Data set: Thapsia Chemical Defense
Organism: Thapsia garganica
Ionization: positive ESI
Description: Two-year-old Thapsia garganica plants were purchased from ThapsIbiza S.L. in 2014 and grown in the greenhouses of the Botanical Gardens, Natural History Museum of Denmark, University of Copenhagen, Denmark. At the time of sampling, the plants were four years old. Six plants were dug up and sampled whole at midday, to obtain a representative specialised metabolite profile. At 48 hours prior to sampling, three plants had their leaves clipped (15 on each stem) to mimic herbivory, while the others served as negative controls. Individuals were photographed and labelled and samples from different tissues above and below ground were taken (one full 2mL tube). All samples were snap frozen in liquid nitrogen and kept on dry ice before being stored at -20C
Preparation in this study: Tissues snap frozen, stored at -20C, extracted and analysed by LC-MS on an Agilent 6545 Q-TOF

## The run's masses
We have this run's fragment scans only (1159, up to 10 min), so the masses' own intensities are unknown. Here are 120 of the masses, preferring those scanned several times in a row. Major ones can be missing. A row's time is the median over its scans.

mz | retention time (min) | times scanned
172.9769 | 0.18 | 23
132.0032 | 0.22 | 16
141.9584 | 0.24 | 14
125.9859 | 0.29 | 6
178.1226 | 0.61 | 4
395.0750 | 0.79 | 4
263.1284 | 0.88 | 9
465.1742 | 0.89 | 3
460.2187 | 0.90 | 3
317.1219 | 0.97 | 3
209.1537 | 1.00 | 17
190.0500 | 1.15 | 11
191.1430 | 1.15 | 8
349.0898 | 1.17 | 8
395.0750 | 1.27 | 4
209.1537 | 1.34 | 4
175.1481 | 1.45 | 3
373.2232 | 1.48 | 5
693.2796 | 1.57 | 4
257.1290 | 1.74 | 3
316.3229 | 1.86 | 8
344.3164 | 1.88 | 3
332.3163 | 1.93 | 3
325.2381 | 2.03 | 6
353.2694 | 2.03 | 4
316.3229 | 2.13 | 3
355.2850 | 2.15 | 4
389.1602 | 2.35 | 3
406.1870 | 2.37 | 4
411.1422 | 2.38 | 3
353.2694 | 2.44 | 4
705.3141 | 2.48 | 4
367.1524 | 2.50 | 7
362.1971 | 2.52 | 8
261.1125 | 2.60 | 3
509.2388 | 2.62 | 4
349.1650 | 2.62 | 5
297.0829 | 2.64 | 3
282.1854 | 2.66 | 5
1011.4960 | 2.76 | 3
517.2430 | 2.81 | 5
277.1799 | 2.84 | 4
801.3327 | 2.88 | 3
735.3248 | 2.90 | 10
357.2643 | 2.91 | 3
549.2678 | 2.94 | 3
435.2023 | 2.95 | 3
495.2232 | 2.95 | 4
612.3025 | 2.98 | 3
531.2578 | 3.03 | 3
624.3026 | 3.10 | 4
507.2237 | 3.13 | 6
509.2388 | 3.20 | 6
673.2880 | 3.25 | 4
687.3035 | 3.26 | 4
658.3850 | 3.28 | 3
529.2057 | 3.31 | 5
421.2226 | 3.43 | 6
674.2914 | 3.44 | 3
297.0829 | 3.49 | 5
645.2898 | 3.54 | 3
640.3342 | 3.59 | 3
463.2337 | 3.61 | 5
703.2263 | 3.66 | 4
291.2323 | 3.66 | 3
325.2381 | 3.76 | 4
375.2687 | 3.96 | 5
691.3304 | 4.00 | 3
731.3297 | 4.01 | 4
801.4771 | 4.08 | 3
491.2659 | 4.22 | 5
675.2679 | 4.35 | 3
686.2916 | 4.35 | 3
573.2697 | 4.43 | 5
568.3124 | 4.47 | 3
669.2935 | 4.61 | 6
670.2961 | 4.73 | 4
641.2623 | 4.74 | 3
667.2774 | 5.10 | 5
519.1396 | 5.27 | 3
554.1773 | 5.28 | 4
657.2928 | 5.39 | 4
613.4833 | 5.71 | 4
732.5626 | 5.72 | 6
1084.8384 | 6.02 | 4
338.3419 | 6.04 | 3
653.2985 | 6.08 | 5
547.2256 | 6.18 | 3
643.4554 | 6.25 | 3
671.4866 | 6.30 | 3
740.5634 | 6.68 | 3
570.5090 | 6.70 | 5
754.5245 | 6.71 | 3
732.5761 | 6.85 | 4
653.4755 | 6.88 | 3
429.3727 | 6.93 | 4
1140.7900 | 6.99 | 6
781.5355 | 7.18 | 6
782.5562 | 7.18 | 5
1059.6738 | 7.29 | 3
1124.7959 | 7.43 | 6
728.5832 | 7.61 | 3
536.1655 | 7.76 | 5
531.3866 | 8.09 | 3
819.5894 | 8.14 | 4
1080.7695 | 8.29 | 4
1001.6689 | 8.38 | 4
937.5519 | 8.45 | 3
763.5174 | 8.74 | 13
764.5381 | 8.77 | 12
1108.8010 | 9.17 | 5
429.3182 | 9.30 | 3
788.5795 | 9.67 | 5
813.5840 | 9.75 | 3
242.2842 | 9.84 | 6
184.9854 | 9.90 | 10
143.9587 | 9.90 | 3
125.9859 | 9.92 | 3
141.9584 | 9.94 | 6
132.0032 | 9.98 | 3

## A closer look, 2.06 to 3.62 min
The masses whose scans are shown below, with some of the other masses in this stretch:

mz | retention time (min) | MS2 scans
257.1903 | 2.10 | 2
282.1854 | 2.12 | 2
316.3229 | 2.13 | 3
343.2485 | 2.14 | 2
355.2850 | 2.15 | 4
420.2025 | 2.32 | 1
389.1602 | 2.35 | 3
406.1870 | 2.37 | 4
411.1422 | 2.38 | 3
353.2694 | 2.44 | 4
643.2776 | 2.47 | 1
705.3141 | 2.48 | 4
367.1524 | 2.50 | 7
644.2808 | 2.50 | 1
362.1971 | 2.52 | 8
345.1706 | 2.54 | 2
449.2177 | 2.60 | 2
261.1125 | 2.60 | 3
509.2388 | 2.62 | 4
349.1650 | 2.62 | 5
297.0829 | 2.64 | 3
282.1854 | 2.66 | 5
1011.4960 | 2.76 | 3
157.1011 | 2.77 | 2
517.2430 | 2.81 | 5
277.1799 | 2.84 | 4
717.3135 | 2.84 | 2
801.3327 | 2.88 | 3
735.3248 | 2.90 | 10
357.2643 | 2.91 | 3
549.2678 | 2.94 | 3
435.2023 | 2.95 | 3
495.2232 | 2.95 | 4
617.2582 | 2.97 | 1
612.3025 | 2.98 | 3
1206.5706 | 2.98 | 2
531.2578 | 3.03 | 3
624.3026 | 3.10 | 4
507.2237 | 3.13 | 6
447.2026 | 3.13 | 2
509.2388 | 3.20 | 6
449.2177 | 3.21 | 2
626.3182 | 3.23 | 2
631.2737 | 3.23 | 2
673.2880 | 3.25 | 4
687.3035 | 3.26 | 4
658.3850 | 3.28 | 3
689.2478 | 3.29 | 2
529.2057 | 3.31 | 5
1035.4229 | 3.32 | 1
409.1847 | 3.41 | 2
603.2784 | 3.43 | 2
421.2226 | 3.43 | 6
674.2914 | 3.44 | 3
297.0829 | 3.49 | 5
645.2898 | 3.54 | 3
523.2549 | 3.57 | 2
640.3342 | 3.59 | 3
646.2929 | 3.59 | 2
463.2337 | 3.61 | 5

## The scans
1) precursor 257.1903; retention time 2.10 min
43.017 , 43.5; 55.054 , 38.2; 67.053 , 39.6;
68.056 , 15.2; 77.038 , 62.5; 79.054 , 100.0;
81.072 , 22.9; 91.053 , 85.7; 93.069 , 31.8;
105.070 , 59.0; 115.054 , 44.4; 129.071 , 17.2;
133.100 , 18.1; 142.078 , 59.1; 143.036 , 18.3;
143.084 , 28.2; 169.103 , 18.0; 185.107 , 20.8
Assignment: Tentative composition C18H25O+. (p = 0.88).
Fragment ions:
43.017 C2H3O+
55.054 C4H7+
67.053 C5H7+ (C13H18O lost)
77.038 C6H5+ (C12H20O lost)
79.054 C6H7+ (C12H18O lost)
91.053 C7H7+ (C11H18O lost)
93.069 C7H9+ (C11H16O lost)
105.070 C8H9+ (C10H16O lost)
115.054 C9H7+ (C9H18O lost)
129.071 C10H9+ (C8H16O lost)
133.100 C10H13+ (C8H12O lost)
142.078 C11H10+•
143.084 C11H11+ (C7H14O lost)

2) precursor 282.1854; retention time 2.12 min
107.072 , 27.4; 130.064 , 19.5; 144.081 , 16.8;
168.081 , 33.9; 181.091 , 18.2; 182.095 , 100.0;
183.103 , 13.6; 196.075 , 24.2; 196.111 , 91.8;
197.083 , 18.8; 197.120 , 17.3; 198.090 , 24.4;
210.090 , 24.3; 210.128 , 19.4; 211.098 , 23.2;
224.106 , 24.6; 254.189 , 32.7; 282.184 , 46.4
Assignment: Likely formula C19H23NO ([M+H]+, ion C19H24NO+). (p = 0.83).
Fragment ions:
107.072 C7H9N+•
130.064 C9H8N+ (C10H16O lost)
144.081 C10H10N+ (C9H14O lost)
168.081 C12H10N+ (C7H14O lost)
182.095 C13H12N+ (C6H12O lost)
183.103 C13H13N+•
196.075 C13H10NO+ (C6H14 lost)
196.111 C14H14N+ (C5H10O lost)
197.083 C13H11NO+•
197.120 C14H15N+•
198.090 C13H12NO+ (C6H12 lost)
210.090 C14H12NO+ (C5H12 lost)
210.128 C15H16N+ (C4H8O lost)
211.098 C14H13NO+•
224.106 C15H14NO+ (C4H10 lost)
254.189 C18H24N+ (CO lost)
282.184 C19H24NO+ (precursor)

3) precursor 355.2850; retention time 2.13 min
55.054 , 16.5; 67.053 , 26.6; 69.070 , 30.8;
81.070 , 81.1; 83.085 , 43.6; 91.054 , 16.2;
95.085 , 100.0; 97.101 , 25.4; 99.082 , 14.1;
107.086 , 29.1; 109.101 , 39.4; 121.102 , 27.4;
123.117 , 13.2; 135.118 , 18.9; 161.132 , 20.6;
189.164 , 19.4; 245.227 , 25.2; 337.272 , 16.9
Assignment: Composition C21H39O4+; not identified further. (p = 1.00).
Fragment ions:
55.054 C4H7+
67.053 C5H7+
69.070 C5H9+
81.070 C6H9+
83.085 C6H11+
91.054 C7H7+
95.085 C7H11+
97.101 C7H13+
107.086 C8H11+
109.101 C8H13+
121.102 C9H13+
123.117 C9H15+
161.132 C12H17+
189.164 C14H21+
245.227 C18H29+
337.272 C21H37O3+ (H2O lost)

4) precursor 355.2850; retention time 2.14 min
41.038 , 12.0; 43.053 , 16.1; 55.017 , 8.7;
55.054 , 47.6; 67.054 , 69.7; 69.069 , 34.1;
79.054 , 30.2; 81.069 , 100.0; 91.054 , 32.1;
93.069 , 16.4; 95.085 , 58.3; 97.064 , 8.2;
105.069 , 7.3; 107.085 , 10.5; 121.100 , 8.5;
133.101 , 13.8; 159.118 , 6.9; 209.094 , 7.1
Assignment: Likely formula C21H38O4 ([M+H]+, ion C21H39O4+). (p = 0.94).
Fragment ions:
41.038 C3H5+
43.053 C3H7+
55.017 C3H3O+
55.054 C4H7+
67.054 C5H7+
69.069 C5H9+
79.054 C6H7+
81.069 C6H9+
91.054 C7H7+
93.069 C7H9+
95.085 C7H11+
97.064 C6H9O+
105.069 C8H9+
107.085 C8H11+
121.100 C9H13+
133.101 C10H13+

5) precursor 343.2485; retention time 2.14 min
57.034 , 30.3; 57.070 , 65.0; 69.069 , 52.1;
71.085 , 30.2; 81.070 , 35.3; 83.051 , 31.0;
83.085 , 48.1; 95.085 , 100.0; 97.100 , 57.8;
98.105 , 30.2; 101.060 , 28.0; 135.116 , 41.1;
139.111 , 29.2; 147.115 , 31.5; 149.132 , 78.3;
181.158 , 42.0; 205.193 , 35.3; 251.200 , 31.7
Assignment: Tentative composition C19H35O5+. A better scan would help confirm this. (p = 0.81).
Chance of each structure for C19H34O5 [M+H]+:
2-(hydroxymethyl)-1,4-dioxacycloicosane-5,20-dione, O=C1CCCCCCCCCCCCCCC(=O)OC(CO)CO1 (0.15)
3-hydroxy-1,5-dioxacyclohenicosane-6,21-dione, O=C1CCCCCCCCCCCCCCC(=O)OCC(O)CO1 (0.05)
other (0.80)
Fragment ions:
57.034 C3H5O+
57.070 C4H9+
69.069 C5H9+
71.085 C5H11+
81.070 C6H9+
83.085 C6H11+
95.085 C7H11+
97.100 C7H13+
101.060 C5H9O2+
135.116 C10H15+
139.111 C9H15O+
147.115 C11H15+
149.132 C11H17+ (C8H18O5 lost)
181.158 C12H21O+ (C7H14O4 lost)
205.193 C15H25+ (C4H10O5 lost)
251.200 C16H27O2+ (C3H8O3 lost)

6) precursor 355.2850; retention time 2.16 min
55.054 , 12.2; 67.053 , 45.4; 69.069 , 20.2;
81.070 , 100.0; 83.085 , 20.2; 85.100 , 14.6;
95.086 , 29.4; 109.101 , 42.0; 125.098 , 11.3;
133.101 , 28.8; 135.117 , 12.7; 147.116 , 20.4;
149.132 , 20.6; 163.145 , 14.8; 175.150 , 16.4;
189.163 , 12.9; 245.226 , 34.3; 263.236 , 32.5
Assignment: Likely formula C21H38O4 ([M+H]+, ion C21H39O4+). (p = 0.94).
Fragment ions:
55.054 C4H7+
67.053 C5H7+
69.069 C5H9+
81.070 C6H9+
83.085 C6H11+
95.086 C7H11+
109.101 C8H13+
133.101 C10H13+
135.117 C10H15+
147.116 C11H15+
149.132 C11H17+
189.163 C14H21+
245.226 C18H29+
263.236 C18H31O+ (C3H8O3 lost)

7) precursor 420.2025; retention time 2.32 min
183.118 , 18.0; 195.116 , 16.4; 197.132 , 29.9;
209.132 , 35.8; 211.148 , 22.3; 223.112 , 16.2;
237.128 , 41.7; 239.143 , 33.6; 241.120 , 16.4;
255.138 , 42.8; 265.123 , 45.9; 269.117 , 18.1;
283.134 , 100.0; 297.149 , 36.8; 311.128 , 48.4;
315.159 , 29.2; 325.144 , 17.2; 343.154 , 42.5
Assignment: Likely formula C22H26O7 ([M+NH4]+, ion C22H30NO7+). (p = 0.94).
Chance of each structure for C22H26O7 [M+NH4]+:
C=C1CC23CC1CCC2C12OC(=O)C(C)(C4OC4C1OC(C)=O)C2C3C(=O)OC (0.07)
C=CC1(C)CCC2C(C)(COC(C)=O)C3C=C4C=C(OC)OC(=O)C1C42OC3=O (0.07)
other (0.86)
Fragment ions:
183.118 C14H15+
195.116 C15H15+
197.132 C15H17+
209.132 C16H17+
211.148 C16H19+
223.112 C16H15O+ (C6H15NO6 lost)
237.128 C17H17O+ (C5H13NO6 lost)
239.143 C17H19O+ (C5H11NO6 lost)
255.138 C17H19O2+ (C5H11NO5 lost)
269.117 C17H17O3+ (C5H13NO4 lost)
283.134 C18H19O3+ (C4H11NO4 lost)
297.149 C19H21O3+ (C3H9NO4 lost)
311.128 C19H19O4+
315.159 C19H23O4+ (C3H7NO3 lost)
325.144 C20H21O4+
343.154 C20H23O5+ (C2H7NO2 lost)

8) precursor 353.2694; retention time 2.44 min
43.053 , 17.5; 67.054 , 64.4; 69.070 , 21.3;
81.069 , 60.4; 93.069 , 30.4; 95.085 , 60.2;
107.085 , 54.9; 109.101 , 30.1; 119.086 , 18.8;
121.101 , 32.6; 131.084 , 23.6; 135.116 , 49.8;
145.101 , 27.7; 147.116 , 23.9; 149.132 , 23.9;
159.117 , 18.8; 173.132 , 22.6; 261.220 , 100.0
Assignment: Composition C21H37O4+; not identified further. (p = 1.00). Class: Fatty Acyls.
Fragment ions:
43.053 C3H7+
67.054 C5H7+
69.070 C5H9+
81.069 C6H9+
93.069 C7H9+
95.085 C7H11+
107.085 C8H11+
109.101 C8H13+
119.086 C9H11+
121.101 C9H13+
131.084 C10H11+
135.116 C10H15+
145.101 C11H13+
147.116 C11H15+
149.132 C11H17+
159.117 C12H15+
173.132 C13H17+
261.220 C18H29O+ (C3H8O3 lost)

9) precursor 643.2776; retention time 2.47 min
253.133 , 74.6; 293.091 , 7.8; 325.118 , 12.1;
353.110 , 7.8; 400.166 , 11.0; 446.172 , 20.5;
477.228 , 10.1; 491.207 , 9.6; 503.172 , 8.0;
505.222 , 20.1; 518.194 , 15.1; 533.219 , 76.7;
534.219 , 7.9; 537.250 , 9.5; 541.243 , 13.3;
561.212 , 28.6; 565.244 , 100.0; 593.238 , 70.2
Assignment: Likely formula C35H38N4O8 ([M+H]+, ion C35H39N4O8+). (p = 0.95). Class: Tetrapyrroles and derivatives.
Fragment ions:
253.133 C16H17N2O+
293.091 C17H13N2O3+
325.118 C18H17N2O4+
541.243 C31H33N4O5+ (C4H6O3 lost)
561.212 C33H29N4O5+
565.244 C33H33N4O5+ (C2H6O3 lost)
593.238 C34H33N4O6+

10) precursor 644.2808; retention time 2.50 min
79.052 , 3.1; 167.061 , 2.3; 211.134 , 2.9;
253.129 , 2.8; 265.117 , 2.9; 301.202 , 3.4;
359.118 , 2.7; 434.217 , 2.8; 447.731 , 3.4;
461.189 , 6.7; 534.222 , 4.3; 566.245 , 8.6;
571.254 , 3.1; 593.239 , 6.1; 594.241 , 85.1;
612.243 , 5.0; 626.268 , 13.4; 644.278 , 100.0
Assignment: Tentative composition C35H39N4O8+. What was isolated is the M+1 isotope of that ion. (p = 0.77)

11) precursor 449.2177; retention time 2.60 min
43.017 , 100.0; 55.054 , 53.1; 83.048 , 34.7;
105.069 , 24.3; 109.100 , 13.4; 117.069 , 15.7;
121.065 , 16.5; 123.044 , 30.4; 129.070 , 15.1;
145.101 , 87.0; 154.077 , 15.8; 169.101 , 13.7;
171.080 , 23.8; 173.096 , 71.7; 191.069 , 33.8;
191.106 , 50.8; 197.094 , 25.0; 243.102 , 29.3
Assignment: Likely formula C24H32O8 ([M+H]+, ion C24H33O8+). (p = 0.95).
Fragment ions:
43.017 C2H3O+
55.054 C4H7+
83.048 C5H7O+
105.069 C8H9+
109.100 C8H13+
117.069 C9H9+
121.065 C8H9O+
123.044 C7H7O2+
129.070 C10H9+
145.101 C11H13+
154.077 C12H10+•
169.101 C13H13+
171.080 C12H11O+
173.096 C12H13O+
191.069 C11H11O3+
191.106 C12H15O2+
197.094 C14H13O+
243.102 C15H15O3+

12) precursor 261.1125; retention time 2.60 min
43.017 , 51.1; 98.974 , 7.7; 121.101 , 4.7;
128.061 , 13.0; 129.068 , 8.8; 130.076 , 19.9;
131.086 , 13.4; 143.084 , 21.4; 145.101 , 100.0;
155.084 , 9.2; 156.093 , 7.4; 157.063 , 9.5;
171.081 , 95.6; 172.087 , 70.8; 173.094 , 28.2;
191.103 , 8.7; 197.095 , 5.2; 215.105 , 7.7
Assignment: Composition C15H17O4+; not identified further. May be an in-source fragment. (p = 1.00).
Fragment ions:
43.017 C2H3O+
121.101 C9H13+ (C6H4O4 lost)
128.061 C10H8+•
129.068 C10H9+ (C5H8O4 lost)
131.086 C10H11+ (C5H6O4 lost)
143.084 C11H11+ (C4H6O4 lost)
145.101 C11H13+ (C4H4O4 lost)
155.084 C12H11+ (C3H6O4 lost)
171.081 C12H11O+ (C3H6O3 lost)
172.087 C12H12O+•
197.095 C14H13O+ (CH2O2 + H2O lost)
215.105 C14H15O2+ (CH2O2 lost)

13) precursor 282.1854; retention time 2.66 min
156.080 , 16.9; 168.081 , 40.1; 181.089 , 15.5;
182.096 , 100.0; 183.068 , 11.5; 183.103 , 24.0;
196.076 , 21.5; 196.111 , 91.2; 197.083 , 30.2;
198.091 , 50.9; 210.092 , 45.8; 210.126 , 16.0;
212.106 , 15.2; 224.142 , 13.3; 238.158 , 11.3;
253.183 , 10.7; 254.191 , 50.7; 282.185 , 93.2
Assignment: Likely formula C19H23NO ([M+H]+, ion C19H24NO+). (p = 0.84).
Fragment ions:
156.080 C11H10N+ (C8H14O lost)
168.081 C12H10N+ (C7H14O lost)
181.089 C13H11N+•
182.096 C13H12N+ (C6H12O lost)
183.068 C12H9NO+•
183.103 C13H13N+•
196.076 C13H10NO+ (C6H14 lost)
196.111 C14H14N+ (C5H10O lost)
197.083 C13H11NO+•
198.091 C13H12NO+ (C6H12 lost)
210.092 C14H12NO+ (C5H12 lost)
210.126 C15H16N+ (C4H8O lost)
212.106 C14H14NO+ (C5H10 lost)
224.142 C16H18N+ (C3H6O lost)
238.158 C17H20N+ (C2H4O lost)
253.183 C18H23N+•
254.191 C18H24N+ (CO lost)
282.185 C19H24NO+ (precursor)

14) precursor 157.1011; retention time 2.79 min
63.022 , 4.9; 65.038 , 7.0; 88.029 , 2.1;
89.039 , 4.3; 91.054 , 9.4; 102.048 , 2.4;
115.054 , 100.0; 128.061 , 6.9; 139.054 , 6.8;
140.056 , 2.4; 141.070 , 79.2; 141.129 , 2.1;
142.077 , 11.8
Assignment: Composition C12H13+; not identified further. May be an in-source fragment. (p = 1.00).
Fragment ions:
63.022 C5H3+ (C7H10 lost)
65.038 C5H5+ (C7H8 lost)
89.039 C7H5+ (C5H8 lost)
91.054 C7H7+ (C5H6 lost)
115.054 C9H7+ (C3H6 lost)
141.070 C11H9+ (CH4 lost)
142.077 C11H10+•

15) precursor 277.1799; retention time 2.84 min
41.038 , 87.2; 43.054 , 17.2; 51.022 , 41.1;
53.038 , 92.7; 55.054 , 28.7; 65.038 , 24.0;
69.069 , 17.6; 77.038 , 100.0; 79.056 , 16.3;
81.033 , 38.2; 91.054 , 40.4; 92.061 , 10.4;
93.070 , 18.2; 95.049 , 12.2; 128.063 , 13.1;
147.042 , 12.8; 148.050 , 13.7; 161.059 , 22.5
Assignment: Likely formula C17H24O3 ([M+H]+, ion C17H25O3+). (p = 0.95).
Fragment ions:
41.038 C3H5+
43.054 C3H7+
51.022 C4H3+
53.038 C4H5+
55.054 C4H7+
65.038 C5H5+
69.069 C5H9+
77.038 C6H5+
81.033 C5H5O+ (C12H20O2 lost)
91.054 C7H7+ (C10H18O3 lost)
92.061 C7H8+•
93.070 C7H9+ (C10H16O3 lost)
95.049 C6H7O+ (C11H18O2 lost)
147.042 C9H7O2+ (C8H18O lost)
148.050 C9H8O2+•
161.059 C10H9O2+ (C7H16O lost)

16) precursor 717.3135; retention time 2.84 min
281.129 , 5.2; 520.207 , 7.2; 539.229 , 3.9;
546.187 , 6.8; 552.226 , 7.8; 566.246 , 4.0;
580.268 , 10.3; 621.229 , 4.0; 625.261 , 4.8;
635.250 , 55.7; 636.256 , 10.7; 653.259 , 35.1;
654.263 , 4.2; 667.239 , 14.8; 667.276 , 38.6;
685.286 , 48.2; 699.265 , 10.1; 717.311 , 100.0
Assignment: Tentative composition C38H45N4O10+. (p = 0.68). Class: Tetrapyrroles and derivatives.
Fragment ions:
281.129 C17H17N2O2+
546.187 C29H28N3O8+ (C9H17NO2 lost)
552.226 C36H30N3O3+
580.268 C36H38NO6+ (C2H7N3O4 lost)
635.250 C36H35N4O7+
653.259 C36H37N4O8+
667.276 C37H39N4O8+
685.286 C37H41N4O9+ (CH4O lost)
717.311 C38H45N4O10+ (precursor)

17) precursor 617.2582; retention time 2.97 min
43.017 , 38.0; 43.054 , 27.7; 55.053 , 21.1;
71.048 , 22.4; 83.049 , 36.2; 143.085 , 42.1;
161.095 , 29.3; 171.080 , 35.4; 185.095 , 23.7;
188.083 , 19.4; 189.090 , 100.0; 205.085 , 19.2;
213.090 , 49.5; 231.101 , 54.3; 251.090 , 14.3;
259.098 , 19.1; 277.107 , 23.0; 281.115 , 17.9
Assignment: Tentatively CC=C(C)C(=O)OC1C(C)=C2C(C1OC(=O)CCC)C(C)(OC(C)=O)CC(OC(=O)CCC)C1(O)C2OC(=O)C1(C)O (C30H42O12, [M+Na]+). A better scan would help confirm this. (p = 0.66).
Chance of each structure for C30H42O12 [M+Na]+:
CC=C(C)C(=O)OC1C(C)=C2C(C1OC(=O)CCC)C(C)(OC(C)=O)CC(OC(=O)CCC)C1(O)C2OC(=O)C1(C)O (0.66)
other (0.34)
Fragment ions:
43.017 C2H3O+
43.054 C3H7+
55.053 C4H7+
71.048 C4H7O+
83.049 C5H7O+
143.085 C11H11+
161.095 C11H13O+
171.080 C12H11O+
185.095 C13H13O+
188.083 C12H12O2+•
189.090 C12H13O2+
205.085 C12H13O3+
213.090 C14H13O2+
231.101 C14H15O3+
251.090 C13H15O5+
259.098 C15H15O4+
277.107 C15H17O5+

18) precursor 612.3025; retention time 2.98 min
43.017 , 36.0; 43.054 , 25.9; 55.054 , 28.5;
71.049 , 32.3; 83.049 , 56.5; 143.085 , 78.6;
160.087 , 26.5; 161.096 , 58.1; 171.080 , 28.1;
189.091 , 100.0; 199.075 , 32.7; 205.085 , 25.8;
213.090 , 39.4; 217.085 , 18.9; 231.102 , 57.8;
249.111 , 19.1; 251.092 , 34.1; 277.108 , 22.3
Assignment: Comes out with scan 17, and the two masses fit one molecule, C30H42O12, as [M+Na]+ there and [M+NH4]+ here. The ion is then C30H46NO12+.
Chance of each structure for C30H42O12 [M+NH4]+:
CC=C(C)C(=O)OC1C(C)=C2C(C1OC(=O)CCC)C(C)(OC(C)=O)CC(OC(=O)CCC)C1(O)C2OC(=O)C1(C)O (0.43)
other (0.57)
Fragment ions:
43.017 C2H3O+
43.054 C3H7+
55.054 C4H7+
71.049 C4H7O+
83.049 C5H7O+
143.085 C11H11+
160.087 C11H12O+•
161.096 C11H13O+
171.080 C12H11O+
189.091 C12H13O2+
199.075 C13H11O2+
205.085 C12H13O3+
213.090 C14H13O2+
217.085 C13H13O3+
231.102 C14H15O3+
249.111 C14H17O4+
251.092 C13H15O5+
277.108 C15H17O5+

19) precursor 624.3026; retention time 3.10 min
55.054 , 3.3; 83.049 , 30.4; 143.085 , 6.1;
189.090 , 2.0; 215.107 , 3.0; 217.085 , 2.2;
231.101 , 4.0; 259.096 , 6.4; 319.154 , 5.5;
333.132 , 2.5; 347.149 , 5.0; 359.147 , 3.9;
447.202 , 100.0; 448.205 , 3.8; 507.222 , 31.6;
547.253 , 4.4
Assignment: Likely formula C31H42O12 ([M+NH4]+, ion C31H46NO12+). (p = 0.99). Class: Carboxylic acids and derivatives.
Chance of each structure for C31H42O12 [M+NH4]+:
CC=C(C)C(=O)OC1C(C)=C2C(C1OC(=O)C(C)=CC)C(C)(OC(C)=O)CC(OC(=O)CCC)C1(O)C2OC(=O)C1(C)O (0.19)
CC=C(C)C(=O)OC1C(C)=C2C(C1OC(=O)C=C(C)C)C(C)(OC(C)=O)CC(OC(=O)CCC)C1(O)C2OC(=O)C1(C)O (in silico) (0.06)
other (0.75)
Fragment ions:
83.049 C5H7O+
143.085 C11H11+
259.096 C15H15O4+
319.154 C18H23O5+
347.149 C19H23O6+
447.202 C24H31O8+ (C7H15NO4 lost)
507.222 C26H35O10+ (C5H11NO2 lost)
547.253 C29H39O10+ (C2H7NO2 lost)

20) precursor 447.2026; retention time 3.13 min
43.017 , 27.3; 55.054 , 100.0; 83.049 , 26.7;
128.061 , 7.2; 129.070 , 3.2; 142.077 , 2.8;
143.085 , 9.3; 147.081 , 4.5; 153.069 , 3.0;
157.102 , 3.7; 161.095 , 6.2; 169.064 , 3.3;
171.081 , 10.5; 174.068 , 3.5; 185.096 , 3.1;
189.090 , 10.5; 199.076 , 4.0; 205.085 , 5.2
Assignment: Likely formula C24H30O8 ([M+H]+, ion C24H31O8+). (p = 0.94).
Fragment ions:
43.017 C2H3O+
55.054 C4H7+
83.049 C5H7O+
143.085 C11H11+
147.081 C10H11O+
161.095 C11H13O+
171.081 C12H11O+
189.090 C12H13O2+
205.085 C12H13O3+

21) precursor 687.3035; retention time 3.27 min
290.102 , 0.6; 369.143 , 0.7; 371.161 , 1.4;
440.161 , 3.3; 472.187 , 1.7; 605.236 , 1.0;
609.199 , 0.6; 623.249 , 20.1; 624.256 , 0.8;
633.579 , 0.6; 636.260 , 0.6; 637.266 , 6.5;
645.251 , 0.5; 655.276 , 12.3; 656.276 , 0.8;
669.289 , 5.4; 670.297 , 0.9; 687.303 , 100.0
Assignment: Likely formula C37H42N4O9 ([M+H]+, ion C37H43N4O9+). (p = 0.95). Class: Tetrapyrroles and derivatives.
Fragment ions:
440.161 C26H22N3O4+
472.187 C27H26N3O5+
605.236 C35H33N4O6+
623.249 C35H35N4O7+
637.266 C36H37N4O7+
655.276 C36H39N4O8+ (CH4O lost)
669.289 C37H41N4O8+ (H2O lost)
687.303 C37H43N4O9+ (precursor)

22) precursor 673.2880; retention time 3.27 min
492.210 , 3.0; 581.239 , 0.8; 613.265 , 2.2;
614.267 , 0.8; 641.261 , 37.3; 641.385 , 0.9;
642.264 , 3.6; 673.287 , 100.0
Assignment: Likely formula C36H40N4O9 ([M+H]+, ion C36H41N4O9+). (p = 0.97). Class: Tetrapyrroles and derivatives.
Fragment ions:
492.210 C27H30N3O6+ (C9H11NO3 lost)
613.265 C34H37N4O7+ (C2H4O2 lost)
641.261 C35H37N4O8+ (CH4O lost)
673.287 C36H41N4O9+ (precursor)

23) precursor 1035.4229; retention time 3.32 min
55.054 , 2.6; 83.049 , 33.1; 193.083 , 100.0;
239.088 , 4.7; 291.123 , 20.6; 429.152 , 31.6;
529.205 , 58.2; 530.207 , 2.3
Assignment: Composition C52H68NaO20+; not identified further. (p = 0.93). Class: Benzodioxoles.
Fragment ions:
83.049 C5H7O+
193.083 C9H14NaO3+
239.088 C10H16NaO5+
291.123 C16H19O5+

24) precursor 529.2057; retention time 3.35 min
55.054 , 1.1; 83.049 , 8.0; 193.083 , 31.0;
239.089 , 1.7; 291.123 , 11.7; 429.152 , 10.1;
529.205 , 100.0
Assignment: [M+Na]+ of C26H34O10, probably Neohelmanthicin A, CC=C(C)C(=O)OC(c1cc(OC)c2c(c1)OCO2)C(C)OC(=O)C(C)(O)C(C)OC(=O)C(C)=CC. (p = 0.73). Class: Benzodioxoles.
Chance of each structure for C26H34O10 [M+Na]+:
Neohelmanthicin A, CC=C(C)C(=O)OC(c1cc(OC)c2c(c1)OCO2)C(C)OC(=O)C(C)(O)C(C)OC(=O)C(C)=CC (0.73)
CC=C(C)C(=O)OC(c1cc(OC)c2c(c1)OCO2)C(C)OC(=O)C(C)(OC(=O)C(C)=CC)C(C)O (0.03)
other (0.24)
Fragment ions:
83.049 C5H7O+
193.083 C9H14NaO3+
291.123 C16H19O5+
529.205 C26H34NaO10+ (precursor)

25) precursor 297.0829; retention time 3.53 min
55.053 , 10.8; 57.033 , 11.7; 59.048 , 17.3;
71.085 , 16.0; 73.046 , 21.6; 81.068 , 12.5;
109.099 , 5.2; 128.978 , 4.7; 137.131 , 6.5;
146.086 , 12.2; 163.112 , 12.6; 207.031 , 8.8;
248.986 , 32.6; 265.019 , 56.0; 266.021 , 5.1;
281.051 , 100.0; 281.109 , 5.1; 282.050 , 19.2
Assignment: Likely siloxane background ion. (p = 0.95)

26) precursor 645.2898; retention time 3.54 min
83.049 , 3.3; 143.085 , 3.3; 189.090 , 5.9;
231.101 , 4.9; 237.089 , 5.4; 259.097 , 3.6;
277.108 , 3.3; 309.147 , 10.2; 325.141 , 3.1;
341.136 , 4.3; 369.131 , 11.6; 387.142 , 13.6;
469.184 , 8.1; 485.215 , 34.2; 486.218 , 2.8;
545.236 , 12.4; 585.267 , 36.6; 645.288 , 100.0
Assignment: Likely formula C32H46O12 ([M+Na]+, ion C32H46NaO12+). (p = 0.85). Class: Carboxylic acids and derivatives.
Chance of each structure for C32H46O12 [M+Na]+:
thapsigargicin, CC=C(C)C(=O)OC1C(C)=C2C(C1OC(=O)CCCCC)C(C)(OC(C)=O)CC(OC(=O)CCC)C1(O)C2OC(=O)C1(C)O (0.43)
CC=C(C)C(=O)OC1C(C)=C2C(C1OC(=O)CCCCCCC)C(C)(OC(C)=O)CC(OC(C)=O)C1(O)C2OC(=O)C1(C)O (0.08)
CC=C(C)C(=O)OC1C(C)=C2C(C1OC(=O)CCCC)C(C)(OC(C)=O)CC(OC(=O)C(C)CC)C1(O)C2OC(=O)C1(C)O (0.05)
other (0.44)
Fragment ions:
83.049 C5H7O+
143.085 C11H11+
189.090 C12H13O2+
231.101 C14H15O3+
259.097 C15H15O4+
277.108 C15H17O5+
469.184 C24H30NaO8+ (C8H16O4 lost)
645.288 C32H46NaO12+ (precursor)

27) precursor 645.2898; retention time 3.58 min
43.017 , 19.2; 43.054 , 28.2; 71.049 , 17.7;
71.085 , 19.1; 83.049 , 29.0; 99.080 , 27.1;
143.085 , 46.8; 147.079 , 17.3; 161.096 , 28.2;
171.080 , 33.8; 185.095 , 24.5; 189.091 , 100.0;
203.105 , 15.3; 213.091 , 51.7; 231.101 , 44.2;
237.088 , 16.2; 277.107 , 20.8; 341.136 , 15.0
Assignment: [M+Na]+ of C32H46O12; a weak lead is thapsigargicin, CC=C(C)C(=O)OC1C(C)=C2C(C1OC(=O)CCCCC)C(C)(OC(C)=O)CC(OC(=O)CCC)C1(O)C2OC(=O)C1(C)O or something close to it. (p = 0.51). Class: Carboxylic acids and derivatives. This ion alone may not settle the call.
Fragment ions:
43.017 C2H3O+
43.054 C3H7+
71.049 C4H7O+
71.085 C5H11+
83.049 C5H7O+
99.080 C6H11O+
143.085 C11H11+
147.079 C10H11O+
161.096 C11H13O+
171.080 C12H11O+
185.095 C13H13O+
189.091 C12H13O2+
203.105 C13H15O2+
213.091 C14H13O2+
231.101 C14H15O3+
237.088 C14H14NaO2+
277.107 C15H17O5+

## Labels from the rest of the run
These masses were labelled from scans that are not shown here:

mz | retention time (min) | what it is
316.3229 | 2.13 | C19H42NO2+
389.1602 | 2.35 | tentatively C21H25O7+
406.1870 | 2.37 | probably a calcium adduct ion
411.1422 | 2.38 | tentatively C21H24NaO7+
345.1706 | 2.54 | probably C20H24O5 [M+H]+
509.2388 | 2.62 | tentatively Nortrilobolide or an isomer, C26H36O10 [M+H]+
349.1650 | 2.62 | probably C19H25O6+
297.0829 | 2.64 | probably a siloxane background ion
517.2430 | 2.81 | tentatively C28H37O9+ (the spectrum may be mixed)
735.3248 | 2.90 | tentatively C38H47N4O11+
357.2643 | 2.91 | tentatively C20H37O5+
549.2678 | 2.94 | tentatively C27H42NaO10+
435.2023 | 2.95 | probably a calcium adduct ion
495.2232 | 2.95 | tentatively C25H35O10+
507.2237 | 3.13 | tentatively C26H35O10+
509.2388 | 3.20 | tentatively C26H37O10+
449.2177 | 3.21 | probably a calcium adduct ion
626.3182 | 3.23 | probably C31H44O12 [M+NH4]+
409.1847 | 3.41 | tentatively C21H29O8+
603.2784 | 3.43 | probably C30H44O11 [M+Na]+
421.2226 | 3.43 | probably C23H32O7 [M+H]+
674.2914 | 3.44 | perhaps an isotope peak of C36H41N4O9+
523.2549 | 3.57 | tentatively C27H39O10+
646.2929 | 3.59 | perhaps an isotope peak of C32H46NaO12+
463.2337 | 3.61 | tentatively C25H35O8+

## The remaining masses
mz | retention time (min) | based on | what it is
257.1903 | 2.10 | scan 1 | tentatively C18H25O+
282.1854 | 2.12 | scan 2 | probably C19H23NO [M+H]+
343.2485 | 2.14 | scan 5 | tentatively C19H35O5+
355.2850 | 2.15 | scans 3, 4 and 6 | probably C21H38O4 [M+H]+
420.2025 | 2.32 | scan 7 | probably C22H26O7 [M+NH4]+
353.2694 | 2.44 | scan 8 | C21H37O4+
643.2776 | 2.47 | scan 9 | probably C35H38N4O8 [M+H]+
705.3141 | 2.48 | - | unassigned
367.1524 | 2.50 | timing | probably [M+Na]+ of the molecule that gives 345.1706 (C20H24O5)
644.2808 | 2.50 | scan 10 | perhaps an isotope peak of C35H39N4O8+
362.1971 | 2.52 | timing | probably [M+NH4]+ of the molecule that gives 345.1706 (C20H24O5)
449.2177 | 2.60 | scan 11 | probably C24H32O8 [M+H]+
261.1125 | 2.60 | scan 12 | C15H17O4+
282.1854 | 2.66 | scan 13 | probably C19H23NO [M+H]+
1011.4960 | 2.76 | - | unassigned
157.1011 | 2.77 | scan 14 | C12H13+
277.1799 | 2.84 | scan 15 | probably C17H24O3 [M+H]+
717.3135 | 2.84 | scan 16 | tentatively C38H45N4O10+
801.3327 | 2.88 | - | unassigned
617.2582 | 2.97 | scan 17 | tentatively CC=C(C)C(=O)OC1C(C)=C2C(C1OC(=O)CCC)C(C)(OC(C)=O)CC(OC(=O)CCC)C1(O)C2OC(=O)C1(C)O, C30H42O12 [M+Na]+
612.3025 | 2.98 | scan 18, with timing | probably [M+NH4]+ of the molecule that gives 617.2582 (C30H42O12)
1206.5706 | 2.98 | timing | probably [2M+NH4]+ of the molecule that gives 617.2582 (C30H42O12)
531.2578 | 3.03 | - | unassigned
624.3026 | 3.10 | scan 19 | probably C31H42O12 [M+NH4]+
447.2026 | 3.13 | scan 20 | probably C24H30O8 [M+H]+
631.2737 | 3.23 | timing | probably [M+Na]+ of the molecule that gives 626.3182 (C31H44O12)
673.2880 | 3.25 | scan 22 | probably C36H40N4O9 [M+H]+
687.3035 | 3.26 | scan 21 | probably C37H42N4O9 [M+H]+
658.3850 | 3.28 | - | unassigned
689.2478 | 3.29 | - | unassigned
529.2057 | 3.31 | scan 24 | likely Neohelmanthicin A, C26H34O10 [M+Na]+
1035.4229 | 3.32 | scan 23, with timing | probably [2M+Na]+ of the molecule that gives 529.2057 (likely Neohelmanthicin A)
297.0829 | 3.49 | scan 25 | probably a siloxane background ion
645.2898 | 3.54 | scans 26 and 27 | tentatively thapsigargicin or an isomer, C32H46O12 [M+Na]+
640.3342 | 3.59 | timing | probably [M+NH4]+ of the molecule that gives 645.2898 (tentatively thapsigargicin or an isomer)

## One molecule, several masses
- At 2.54 min, 3 masses probably come from one molecule, C20H24O5: 345.1706 [M+H]+, 367.1524 [M+Na]+ and 362.1971 [M+NH4]+.
- At 2.97 min, 3 masses probably come from one molecule, tentatively CC=C(C)C(=O)OC1C(C)=C2C(C1OC(=O)CCC)C(C)(OC(C)=O)CC(OC(=O)CCC)C1(O)C2OC(=O)C1(C)O (C30H42O12): 617.2582 [M+Na]+, 612.3025 [M+NH4]+ and 1206.5706 [2M+NH4]+.
- At 3.23 min, 2 masses probably come from one molecule, C31H44O12: 626.3182 [M+NH4]+ and 631.2737 [M+Na]+.
- At 3.31 min, 2 masses probably come from one molecule, likely Neohelmanthicin A (C26H34O10): 529.2057 [M+Na]+ and 1035.4229 [2M+Na]+.
- At 3.54 min, 2 masses probably come from one molecule, tentatively thapsigargicin or an isomer (C32H46O12): 645.2898 [M+Na]+ and 640.3342 [M+NH4]+.